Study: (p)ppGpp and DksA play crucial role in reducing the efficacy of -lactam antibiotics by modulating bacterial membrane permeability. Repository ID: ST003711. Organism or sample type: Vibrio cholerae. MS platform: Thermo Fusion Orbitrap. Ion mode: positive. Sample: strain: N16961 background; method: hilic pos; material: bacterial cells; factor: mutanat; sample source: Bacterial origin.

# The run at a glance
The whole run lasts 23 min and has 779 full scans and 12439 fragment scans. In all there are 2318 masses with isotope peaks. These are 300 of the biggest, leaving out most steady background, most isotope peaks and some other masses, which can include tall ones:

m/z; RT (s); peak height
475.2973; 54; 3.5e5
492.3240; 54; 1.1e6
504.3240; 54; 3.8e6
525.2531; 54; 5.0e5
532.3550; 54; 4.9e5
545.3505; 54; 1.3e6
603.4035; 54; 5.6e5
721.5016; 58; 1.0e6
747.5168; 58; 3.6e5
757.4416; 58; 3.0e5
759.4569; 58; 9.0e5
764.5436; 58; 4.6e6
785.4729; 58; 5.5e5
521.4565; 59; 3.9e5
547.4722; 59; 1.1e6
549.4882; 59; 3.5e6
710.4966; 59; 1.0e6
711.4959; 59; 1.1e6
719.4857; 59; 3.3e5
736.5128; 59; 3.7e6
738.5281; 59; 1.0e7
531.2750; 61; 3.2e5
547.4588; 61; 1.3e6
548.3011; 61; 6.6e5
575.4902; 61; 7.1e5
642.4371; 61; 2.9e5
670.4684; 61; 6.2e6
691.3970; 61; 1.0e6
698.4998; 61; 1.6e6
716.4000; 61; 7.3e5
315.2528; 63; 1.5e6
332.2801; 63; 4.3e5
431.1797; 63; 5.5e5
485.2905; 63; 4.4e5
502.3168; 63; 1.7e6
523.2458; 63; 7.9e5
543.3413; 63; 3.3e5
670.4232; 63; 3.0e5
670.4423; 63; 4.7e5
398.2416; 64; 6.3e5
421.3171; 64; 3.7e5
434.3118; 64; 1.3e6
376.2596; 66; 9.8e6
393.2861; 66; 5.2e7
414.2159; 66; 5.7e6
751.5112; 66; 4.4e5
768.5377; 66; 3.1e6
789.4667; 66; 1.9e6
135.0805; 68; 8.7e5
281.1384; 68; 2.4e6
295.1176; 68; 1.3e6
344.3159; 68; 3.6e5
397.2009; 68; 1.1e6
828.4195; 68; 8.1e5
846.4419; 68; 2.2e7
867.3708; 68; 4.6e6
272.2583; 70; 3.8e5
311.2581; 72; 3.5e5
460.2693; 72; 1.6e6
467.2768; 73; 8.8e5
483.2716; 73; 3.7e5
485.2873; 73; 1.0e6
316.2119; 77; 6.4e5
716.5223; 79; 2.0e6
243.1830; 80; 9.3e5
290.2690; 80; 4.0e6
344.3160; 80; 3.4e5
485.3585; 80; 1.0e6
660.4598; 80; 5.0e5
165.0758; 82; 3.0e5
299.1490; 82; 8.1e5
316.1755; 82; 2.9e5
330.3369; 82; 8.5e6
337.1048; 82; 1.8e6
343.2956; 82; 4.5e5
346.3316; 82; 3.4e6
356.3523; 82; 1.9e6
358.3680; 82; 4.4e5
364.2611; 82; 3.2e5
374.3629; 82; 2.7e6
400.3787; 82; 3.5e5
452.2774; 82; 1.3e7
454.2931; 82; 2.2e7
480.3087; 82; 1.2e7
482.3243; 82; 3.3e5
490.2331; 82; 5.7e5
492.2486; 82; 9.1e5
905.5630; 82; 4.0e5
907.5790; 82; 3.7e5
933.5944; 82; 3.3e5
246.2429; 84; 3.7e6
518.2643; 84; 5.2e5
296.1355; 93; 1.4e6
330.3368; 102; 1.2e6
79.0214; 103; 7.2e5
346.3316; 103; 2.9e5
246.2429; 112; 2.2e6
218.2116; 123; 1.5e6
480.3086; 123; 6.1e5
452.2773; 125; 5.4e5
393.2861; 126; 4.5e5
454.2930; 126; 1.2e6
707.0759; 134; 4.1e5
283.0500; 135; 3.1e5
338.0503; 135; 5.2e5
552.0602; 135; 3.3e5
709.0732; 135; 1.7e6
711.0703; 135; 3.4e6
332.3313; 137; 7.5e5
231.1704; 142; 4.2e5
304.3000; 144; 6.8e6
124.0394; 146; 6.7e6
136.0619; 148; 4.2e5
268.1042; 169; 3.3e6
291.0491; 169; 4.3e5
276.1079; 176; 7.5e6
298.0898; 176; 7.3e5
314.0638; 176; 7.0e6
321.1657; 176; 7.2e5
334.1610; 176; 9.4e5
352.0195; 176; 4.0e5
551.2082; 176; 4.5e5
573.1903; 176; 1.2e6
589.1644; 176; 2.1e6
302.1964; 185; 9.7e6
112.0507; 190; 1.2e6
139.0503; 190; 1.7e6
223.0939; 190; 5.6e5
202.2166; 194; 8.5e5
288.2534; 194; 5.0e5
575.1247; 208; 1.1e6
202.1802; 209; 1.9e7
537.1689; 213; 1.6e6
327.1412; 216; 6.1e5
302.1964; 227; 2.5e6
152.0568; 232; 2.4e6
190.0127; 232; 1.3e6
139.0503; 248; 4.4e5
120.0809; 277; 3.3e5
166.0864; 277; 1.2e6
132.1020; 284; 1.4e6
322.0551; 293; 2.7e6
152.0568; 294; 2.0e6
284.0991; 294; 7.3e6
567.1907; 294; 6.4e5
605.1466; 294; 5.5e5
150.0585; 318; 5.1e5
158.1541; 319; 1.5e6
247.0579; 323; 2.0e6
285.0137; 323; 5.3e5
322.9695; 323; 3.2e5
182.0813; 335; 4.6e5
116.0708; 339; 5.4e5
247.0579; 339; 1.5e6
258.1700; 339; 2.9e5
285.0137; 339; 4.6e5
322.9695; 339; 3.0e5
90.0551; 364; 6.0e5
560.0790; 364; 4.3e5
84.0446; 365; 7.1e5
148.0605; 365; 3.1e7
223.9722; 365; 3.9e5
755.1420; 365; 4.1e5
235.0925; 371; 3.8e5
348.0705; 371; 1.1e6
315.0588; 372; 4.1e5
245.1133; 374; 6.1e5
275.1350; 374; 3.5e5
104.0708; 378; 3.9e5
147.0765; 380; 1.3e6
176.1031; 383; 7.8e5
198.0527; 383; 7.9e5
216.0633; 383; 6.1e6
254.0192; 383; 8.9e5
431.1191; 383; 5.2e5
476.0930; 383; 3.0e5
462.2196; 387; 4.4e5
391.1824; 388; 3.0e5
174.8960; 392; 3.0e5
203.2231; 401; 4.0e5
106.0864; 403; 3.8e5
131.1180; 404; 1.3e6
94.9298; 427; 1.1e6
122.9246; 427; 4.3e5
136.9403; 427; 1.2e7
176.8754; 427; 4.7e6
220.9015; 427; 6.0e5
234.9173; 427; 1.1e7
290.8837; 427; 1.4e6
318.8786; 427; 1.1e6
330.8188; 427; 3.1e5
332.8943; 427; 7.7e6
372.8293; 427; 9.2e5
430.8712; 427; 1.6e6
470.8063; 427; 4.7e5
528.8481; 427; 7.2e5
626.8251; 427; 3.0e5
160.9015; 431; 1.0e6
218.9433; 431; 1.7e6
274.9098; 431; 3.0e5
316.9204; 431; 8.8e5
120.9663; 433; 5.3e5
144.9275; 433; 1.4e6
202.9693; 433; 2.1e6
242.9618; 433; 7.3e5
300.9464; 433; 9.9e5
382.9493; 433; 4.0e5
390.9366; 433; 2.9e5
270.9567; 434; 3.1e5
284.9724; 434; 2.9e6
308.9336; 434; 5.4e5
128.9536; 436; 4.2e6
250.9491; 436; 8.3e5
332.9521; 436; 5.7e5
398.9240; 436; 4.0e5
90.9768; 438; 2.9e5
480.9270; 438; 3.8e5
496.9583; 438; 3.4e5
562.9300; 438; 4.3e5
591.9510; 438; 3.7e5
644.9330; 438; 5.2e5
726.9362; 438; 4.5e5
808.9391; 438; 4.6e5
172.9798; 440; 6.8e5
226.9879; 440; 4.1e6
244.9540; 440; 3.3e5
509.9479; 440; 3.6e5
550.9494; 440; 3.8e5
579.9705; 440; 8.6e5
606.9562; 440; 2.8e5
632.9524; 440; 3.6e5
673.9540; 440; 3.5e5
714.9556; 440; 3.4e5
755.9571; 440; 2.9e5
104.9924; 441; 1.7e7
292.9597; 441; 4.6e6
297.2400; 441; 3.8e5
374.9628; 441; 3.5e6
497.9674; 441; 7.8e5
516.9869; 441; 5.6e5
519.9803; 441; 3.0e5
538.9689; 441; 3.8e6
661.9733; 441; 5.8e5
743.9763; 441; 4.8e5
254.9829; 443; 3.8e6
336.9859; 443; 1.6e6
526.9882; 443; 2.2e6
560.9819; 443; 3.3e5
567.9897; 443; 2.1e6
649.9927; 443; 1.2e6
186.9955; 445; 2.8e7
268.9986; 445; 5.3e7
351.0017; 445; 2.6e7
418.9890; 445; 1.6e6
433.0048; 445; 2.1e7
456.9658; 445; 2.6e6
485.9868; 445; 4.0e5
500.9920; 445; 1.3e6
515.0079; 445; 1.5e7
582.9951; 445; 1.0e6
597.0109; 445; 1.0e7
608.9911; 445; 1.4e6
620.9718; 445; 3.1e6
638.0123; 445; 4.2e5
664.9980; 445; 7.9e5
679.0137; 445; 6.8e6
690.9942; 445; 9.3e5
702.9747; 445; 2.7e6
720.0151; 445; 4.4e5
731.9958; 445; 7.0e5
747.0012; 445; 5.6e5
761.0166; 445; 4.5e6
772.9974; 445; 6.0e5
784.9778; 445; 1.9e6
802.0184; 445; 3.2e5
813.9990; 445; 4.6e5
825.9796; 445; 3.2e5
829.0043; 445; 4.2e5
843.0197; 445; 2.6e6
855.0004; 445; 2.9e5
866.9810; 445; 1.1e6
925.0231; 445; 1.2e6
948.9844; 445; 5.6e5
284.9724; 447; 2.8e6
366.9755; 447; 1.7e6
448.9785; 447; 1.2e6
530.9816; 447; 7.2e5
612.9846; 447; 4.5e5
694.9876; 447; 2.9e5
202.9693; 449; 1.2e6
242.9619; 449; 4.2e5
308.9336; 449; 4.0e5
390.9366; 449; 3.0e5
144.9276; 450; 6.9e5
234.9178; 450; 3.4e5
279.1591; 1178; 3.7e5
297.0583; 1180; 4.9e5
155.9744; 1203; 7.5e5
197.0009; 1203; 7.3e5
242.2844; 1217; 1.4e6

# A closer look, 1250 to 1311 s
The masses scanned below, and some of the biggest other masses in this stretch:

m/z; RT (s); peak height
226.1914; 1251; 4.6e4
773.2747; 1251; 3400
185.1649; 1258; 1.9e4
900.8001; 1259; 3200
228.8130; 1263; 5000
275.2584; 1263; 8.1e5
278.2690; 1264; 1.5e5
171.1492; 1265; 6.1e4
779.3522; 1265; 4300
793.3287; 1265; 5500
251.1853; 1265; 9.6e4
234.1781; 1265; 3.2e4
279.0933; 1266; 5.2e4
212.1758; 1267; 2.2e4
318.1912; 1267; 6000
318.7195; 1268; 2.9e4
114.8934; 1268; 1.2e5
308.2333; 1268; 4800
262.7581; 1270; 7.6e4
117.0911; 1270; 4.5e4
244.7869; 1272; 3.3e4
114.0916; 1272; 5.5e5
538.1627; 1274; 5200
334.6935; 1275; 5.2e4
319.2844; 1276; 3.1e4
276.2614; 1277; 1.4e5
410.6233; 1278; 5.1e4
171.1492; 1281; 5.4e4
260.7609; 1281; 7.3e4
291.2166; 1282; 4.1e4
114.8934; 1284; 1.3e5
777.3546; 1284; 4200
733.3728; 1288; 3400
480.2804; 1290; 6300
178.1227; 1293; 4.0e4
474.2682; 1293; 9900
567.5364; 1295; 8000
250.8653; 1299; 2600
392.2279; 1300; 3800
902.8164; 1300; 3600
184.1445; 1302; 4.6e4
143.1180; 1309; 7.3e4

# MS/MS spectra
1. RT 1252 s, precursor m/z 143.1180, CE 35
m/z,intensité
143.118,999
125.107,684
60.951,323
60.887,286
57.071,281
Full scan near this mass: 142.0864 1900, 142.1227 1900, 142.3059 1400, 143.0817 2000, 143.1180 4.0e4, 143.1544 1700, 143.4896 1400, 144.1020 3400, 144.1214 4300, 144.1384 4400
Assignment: Ion formula C7H15N2O+; adduct and structure open.
Candidates for C7H14N2O [M+H]+, with the chance of each: 0.28 4-tert-butyl-2,3-dihydro-1H-imidazol-2-ol, CC(C)(C)C1=CNC(O)N1; 0.72 something else

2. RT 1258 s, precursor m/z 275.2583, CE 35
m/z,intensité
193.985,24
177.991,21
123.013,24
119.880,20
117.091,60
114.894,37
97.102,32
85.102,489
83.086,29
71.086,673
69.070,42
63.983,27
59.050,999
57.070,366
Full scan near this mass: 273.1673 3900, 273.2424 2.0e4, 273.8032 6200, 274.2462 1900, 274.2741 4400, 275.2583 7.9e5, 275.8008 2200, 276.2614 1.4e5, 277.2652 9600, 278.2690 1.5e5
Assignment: Assigned ions: 85.102 C6H13+, 71.086 C5H11+, 59.050 C3H7O+. Ion C16H35O3+, likely [M+H]+ of C16H34O3; structure open.
Candidates for C16H34O3 [M+H]+, with the chance of each: 0.11 1-(1-decoxypropan-2-yloxy)propan-2-ol, CCCCCCCCCCOCC(C)OCC(C)O; 0.08 CC(C)CCCC(C)CCOCC(C)OCC(C)O (in silico); 0.81 something else

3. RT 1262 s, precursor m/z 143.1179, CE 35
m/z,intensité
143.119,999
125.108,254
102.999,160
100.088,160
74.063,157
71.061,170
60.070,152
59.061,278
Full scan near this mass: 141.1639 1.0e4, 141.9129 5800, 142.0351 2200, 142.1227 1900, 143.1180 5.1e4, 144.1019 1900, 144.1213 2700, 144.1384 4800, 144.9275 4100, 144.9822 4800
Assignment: Ion formula C7H15N2O+; adduct and structure open.

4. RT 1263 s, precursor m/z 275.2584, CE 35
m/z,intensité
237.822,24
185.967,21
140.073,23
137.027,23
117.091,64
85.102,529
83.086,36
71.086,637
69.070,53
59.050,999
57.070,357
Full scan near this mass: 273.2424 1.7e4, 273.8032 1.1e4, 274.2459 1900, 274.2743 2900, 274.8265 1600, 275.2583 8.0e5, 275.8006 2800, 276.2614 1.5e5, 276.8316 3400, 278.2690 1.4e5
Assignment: Ion C16H35O3+, likely [M+H]+ of C16H34O3; structure open.
Candidates for C16H34O3 [M+H]+, with the chance of each: 0.11 1-(1-decoxypropan-2-yloxy)propan-2-ol, CCCCCCCCCCOCC(C)OCC(C)O; 0.08 CC(C)CCCC(C)CCOCC(C)OCC(C)O (in silico); 0.81 something else

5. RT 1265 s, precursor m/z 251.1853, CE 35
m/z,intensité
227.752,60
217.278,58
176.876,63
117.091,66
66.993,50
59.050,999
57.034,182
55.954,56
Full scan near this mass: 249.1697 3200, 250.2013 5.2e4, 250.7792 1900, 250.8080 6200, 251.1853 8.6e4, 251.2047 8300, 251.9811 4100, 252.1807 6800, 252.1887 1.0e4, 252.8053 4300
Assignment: [M+H]+ of C12H26O5; best candidate, uncertain: Tetrapropylene glycol, CC(O)COC(C)COC(C)COC(C)CO. Class: Organooxygen compounds.
Candidates for C12H26O5 [M+H]+, with the chance of each: 0.53 Tetrapropylene glycol, CC(O)COC(C)COC(C)COC(C)CO; 0.06 CC(O)COC(C)COCC(C)OCC(C)O; 0.05 1-[2-[2-(2-hydroxypropoxy)propoxy]propoxy]propan-2-ol, CC(O)COCC(C)OCC(C)OCC(C)O; 0.05 CC(O)COCC(C)OC(C)COCC(C)O; 0.05 3-[3-[3-(3-hydroxypropoxy)propoxy]propoxy]propan-1-ol, OCCCOCCCOCCCOCCCO; 0.26 something else

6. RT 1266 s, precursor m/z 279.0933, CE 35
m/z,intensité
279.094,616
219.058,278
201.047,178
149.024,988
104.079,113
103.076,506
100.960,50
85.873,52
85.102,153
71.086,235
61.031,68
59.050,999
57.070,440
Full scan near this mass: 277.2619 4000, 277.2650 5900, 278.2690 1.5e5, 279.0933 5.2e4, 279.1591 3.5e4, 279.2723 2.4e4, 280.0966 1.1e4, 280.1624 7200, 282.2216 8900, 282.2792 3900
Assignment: Ion formula probably C18H16OP+. The spectrum may be mixed.

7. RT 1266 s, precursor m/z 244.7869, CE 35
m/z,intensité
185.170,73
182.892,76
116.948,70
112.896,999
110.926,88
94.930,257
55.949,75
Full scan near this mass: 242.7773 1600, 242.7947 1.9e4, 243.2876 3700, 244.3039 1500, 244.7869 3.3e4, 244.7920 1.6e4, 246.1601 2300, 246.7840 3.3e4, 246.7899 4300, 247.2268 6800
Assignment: Likely inorganic or metal-containing ion. This scan alone may not settle the call.

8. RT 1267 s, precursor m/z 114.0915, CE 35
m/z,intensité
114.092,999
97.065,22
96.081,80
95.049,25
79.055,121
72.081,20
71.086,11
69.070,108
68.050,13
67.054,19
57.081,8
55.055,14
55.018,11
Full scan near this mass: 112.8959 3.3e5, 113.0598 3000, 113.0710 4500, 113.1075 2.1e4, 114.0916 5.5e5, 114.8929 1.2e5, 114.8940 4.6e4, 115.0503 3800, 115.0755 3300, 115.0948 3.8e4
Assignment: Assigned ions: 79.055 C6H7+, 69.070 C5H9+. Ion formula C6H12NO+; adduct and structure open.

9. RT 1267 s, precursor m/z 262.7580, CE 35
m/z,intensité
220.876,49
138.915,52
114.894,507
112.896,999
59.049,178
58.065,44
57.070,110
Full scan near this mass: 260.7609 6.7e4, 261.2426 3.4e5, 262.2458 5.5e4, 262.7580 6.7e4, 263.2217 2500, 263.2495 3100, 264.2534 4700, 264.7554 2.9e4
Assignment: Likely inorganic or metal-containing ion. This scan alone may not settle the call.

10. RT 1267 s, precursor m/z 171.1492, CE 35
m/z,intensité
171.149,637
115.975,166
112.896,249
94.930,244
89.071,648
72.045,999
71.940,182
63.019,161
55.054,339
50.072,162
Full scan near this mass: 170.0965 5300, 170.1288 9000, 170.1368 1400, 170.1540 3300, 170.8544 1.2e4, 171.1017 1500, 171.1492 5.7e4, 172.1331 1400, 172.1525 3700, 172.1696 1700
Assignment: [M+H]+ of C9H18N2O; best candidate, uncertain: 3-Cyclohexyl-1,1-dimethylurea, CN(C)C(=O)NC1CCCCC1.
Candidates for C9H18N2O [M+H]+, with the chance of each: 0.59 3-Cyclohexyl-1,1-dimethylurea, CN(C)C(=O)NC1CCCCC1; 0.05 N,N,4,4,6-pentamethyl-5,6-dihydro-1,3-oxazin-2-amine, CC1CC(C)(C)N=C(N(C)C)O1; 0.36 something else

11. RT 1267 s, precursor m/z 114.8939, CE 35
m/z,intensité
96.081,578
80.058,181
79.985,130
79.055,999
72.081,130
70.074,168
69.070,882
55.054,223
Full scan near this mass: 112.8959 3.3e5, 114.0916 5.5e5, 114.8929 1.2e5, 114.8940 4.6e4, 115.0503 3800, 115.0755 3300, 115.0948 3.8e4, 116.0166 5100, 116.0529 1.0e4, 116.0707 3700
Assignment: No confident formula. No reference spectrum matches.

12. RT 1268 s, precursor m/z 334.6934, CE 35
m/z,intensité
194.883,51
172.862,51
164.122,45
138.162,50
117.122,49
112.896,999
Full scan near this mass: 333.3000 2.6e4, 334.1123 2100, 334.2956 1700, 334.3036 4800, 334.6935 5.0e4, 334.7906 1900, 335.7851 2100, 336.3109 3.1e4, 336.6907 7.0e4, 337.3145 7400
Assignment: Likely inorganic or metal-containing ion.

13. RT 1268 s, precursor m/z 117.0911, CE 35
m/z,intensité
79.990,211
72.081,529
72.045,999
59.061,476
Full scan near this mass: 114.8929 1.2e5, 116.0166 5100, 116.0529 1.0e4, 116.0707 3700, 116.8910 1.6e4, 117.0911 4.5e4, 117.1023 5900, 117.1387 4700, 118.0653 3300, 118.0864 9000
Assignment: Ion C6H13O2+, likely [M+H]+ of C6H12O2; structure open. Much of the strong signal is not assigned to this ion.

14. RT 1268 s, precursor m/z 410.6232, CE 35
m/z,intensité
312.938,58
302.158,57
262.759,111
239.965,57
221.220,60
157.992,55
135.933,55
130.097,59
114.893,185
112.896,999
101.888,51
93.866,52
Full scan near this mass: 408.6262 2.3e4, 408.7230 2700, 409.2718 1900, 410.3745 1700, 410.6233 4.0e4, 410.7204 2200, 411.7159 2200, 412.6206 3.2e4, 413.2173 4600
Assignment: Likely inorganic or metal-containing ion. This scan alone may not settle the call.

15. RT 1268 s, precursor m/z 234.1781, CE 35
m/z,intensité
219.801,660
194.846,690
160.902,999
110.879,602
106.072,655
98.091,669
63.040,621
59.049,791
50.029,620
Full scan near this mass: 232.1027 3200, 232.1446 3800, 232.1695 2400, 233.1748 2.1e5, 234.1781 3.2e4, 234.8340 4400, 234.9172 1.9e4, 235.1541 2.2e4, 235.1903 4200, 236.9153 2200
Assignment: Ion formula probably C12H25O4+. What was isolated is the M+1 isotope of that ion.

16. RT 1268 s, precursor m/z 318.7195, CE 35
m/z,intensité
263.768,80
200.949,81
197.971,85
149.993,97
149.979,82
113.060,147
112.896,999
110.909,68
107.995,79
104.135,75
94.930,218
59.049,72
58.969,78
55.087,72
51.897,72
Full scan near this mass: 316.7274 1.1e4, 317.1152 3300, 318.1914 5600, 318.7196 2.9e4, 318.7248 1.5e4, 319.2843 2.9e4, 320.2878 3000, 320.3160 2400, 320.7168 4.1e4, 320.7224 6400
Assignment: Likely inorganic or metal-containing ion. The spectrum may be mixed.

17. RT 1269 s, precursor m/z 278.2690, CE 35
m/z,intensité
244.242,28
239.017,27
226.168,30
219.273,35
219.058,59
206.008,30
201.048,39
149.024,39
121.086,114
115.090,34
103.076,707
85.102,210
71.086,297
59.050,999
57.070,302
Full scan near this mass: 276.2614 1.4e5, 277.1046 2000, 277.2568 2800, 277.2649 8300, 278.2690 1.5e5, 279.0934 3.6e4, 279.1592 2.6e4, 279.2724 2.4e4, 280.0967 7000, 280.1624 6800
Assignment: Peaks explained: 103.076 C5H11O2+, 59.050 C3H7O+. Tentatively 1-[2-(2-methoxyethoxy)ethoxy]decane, CCCCCCCCCCOCCOCCOC or a related isomer (C15H32O3, [M+NH4]+). Class: Organooxygen compounds.

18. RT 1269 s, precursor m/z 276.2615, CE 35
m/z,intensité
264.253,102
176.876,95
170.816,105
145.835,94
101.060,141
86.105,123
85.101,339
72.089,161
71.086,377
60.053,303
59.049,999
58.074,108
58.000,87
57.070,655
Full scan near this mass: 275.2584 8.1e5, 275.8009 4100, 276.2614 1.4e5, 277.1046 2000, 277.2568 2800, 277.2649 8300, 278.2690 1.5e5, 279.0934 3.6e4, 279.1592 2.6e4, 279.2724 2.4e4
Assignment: Ion C16H35O3+, likely [M+H]+ of C16H34O3; structure open. What was isolated is the M+1 isotope of that ion.

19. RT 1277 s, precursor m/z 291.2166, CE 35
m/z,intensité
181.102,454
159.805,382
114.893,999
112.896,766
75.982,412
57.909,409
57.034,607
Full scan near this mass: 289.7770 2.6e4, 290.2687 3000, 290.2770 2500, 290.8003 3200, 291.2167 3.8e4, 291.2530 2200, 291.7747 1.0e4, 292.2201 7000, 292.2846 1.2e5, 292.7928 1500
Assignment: Ion formula probably C15H31O5+. This scan alone may not settle the call. Much of the strong signal is not assigned to this ion.

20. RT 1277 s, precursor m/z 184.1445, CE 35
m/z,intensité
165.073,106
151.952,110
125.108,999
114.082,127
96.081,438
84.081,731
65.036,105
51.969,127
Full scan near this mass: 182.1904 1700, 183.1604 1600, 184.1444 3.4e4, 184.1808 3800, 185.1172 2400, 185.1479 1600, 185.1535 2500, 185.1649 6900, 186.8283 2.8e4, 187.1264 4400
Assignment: Ion formula probably C9H18N3O+.

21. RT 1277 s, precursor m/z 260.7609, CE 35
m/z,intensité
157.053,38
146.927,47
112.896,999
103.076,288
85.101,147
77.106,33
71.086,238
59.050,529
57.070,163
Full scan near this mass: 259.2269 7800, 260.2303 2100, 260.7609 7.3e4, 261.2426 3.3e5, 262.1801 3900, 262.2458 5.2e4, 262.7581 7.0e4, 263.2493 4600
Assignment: No confident formula. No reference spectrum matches. The spectrum may be mixed.

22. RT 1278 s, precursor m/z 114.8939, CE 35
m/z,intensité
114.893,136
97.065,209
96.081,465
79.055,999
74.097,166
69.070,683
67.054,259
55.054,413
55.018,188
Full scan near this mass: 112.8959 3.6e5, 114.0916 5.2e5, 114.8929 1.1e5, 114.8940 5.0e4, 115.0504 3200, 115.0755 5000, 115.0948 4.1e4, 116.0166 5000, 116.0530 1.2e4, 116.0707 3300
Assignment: No confident formula. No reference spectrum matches.

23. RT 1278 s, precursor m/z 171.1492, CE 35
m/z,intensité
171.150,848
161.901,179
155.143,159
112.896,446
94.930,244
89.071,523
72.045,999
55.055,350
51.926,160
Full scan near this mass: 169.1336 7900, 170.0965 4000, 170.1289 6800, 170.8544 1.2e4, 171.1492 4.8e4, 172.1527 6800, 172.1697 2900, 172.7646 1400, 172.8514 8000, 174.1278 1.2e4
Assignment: [M+H]+ of C9H18N2O; best candidate, uncertain: 3-Cyclohexyl-1,1-dimethylurea, CN(C)C(=O)NC1CCCCC1.
Candidates for C9H18N2O [M+H]+, with the chance of each: 0.59 3-Cyclohexyl-1,1-dimethylurea, CN(C)C(=O)NC1CCCCC1; 0.05 N,N,4,4,6-pentamethyl-5,6-dihydro-1,3-oxazin-2-amine, CC1CC(C)(C)N=C(N(C)C)O1; 0.36 something else

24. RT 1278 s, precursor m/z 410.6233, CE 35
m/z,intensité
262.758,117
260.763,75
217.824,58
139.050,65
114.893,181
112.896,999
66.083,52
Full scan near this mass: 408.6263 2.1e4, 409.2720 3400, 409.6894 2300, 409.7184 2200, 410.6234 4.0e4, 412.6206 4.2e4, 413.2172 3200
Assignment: Likely inorganic or metal-containing ion. This scan alone may not settle the call.

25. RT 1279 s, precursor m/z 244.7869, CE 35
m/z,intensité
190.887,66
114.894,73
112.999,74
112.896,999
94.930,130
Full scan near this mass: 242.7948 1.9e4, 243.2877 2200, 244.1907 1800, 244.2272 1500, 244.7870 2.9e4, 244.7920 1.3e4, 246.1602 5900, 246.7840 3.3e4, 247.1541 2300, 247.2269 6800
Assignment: Likely inorganic or metal-containing ion. This scan alone may not settle the call.

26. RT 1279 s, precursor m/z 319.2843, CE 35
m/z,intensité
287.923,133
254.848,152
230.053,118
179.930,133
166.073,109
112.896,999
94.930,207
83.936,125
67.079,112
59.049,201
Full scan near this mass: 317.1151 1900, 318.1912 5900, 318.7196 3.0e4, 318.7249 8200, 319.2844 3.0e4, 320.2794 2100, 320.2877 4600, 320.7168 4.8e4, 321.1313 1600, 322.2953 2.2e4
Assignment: No confident formula. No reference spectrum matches. The spectrum may be mixed.

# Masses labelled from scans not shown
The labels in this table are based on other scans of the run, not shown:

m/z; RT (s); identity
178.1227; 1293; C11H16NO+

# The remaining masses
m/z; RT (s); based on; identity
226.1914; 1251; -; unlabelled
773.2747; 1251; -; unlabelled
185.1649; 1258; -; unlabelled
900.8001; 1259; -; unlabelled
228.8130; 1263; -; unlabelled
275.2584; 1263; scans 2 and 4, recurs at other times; probably C16H34O3 [M+H]+ (perhaps background, or a peak's tail)
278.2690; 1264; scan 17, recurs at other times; tentatively 1-[2-(2-methoxyethoxy)ethoxy]decane or an isomer, C15H32O3 [M+NH4]+, usually a lab contaminant (perhaps background, or a peak's tail)
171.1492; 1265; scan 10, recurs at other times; tentatively 3-Cyclohexyl-1,1-dimethylurea, C9H18N2O [M+H]+ (perhaps background, or a peak's tail)
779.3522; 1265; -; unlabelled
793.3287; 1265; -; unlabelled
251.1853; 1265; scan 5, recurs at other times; tentatively Tetrapropylene glycol, C12H26O5 [M+H]+, usually a lab contaminant (perhaps background, or a peak's tail)
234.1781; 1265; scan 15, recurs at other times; perhaps an isotope peak of C12H25O4+ (perhaps background, or a peak's tail)
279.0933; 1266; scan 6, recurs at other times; tentatively C18H16OP+ (the spectrum may be mixed) (perhaps background, or a peak's tail)
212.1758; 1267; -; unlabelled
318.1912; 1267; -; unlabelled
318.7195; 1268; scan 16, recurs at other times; probably an inorganic or metal-containing ion (perhaps background, or a peak's tail)
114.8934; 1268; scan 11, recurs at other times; unlabelled (perhaps background, or a peak's tail)
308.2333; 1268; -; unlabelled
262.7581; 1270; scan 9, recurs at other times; probably an inorganic or metal-containing ion (perhaps background, or a peak's tail)
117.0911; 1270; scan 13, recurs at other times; probably C6H12O2 [M+H]+ (the spectrum may be mixed) (perhaps background, or a peak's tail)
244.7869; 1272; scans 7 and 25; probably an inorganic or metal-containing ion
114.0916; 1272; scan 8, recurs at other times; C6H12NO+ (perhaps background, or a peak's tail)
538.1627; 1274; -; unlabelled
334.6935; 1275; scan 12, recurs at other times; probably an inorganic or metal-containing ion (perhaps background, or a peak's tail)
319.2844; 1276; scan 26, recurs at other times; unlabelled (perhaps background, or a peak's tail)
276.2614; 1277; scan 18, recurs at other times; perhaps an isotope peak of C16H35O3+ (perhaps background, or a peak's tail)
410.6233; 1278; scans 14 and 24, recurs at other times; probably an inorganic or metal-containing ion (perhaps background, or a peak's tail)
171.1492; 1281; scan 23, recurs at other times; tentatively 3-Cyclohexyl-1,1-dimethylurea, C9H18N2O [M+H]+ (perhaps background, or a peak's tail)
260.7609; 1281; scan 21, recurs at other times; unlabelled (perhaps background, or a peak's tail)
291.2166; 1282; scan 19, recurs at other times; tentatively C15H31O5+ (the spectrum may be mixed) (perhaps background, or a peak's tail)
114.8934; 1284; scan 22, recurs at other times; unlabelled (perhaps background, or a peak's tail)
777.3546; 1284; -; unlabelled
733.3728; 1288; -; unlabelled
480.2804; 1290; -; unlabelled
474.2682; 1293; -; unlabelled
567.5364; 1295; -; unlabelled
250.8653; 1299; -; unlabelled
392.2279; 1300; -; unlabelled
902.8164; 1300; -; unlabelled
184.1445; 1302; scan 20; tentatively C9H18N3O+
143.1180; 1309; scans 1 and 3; C7H15N2O+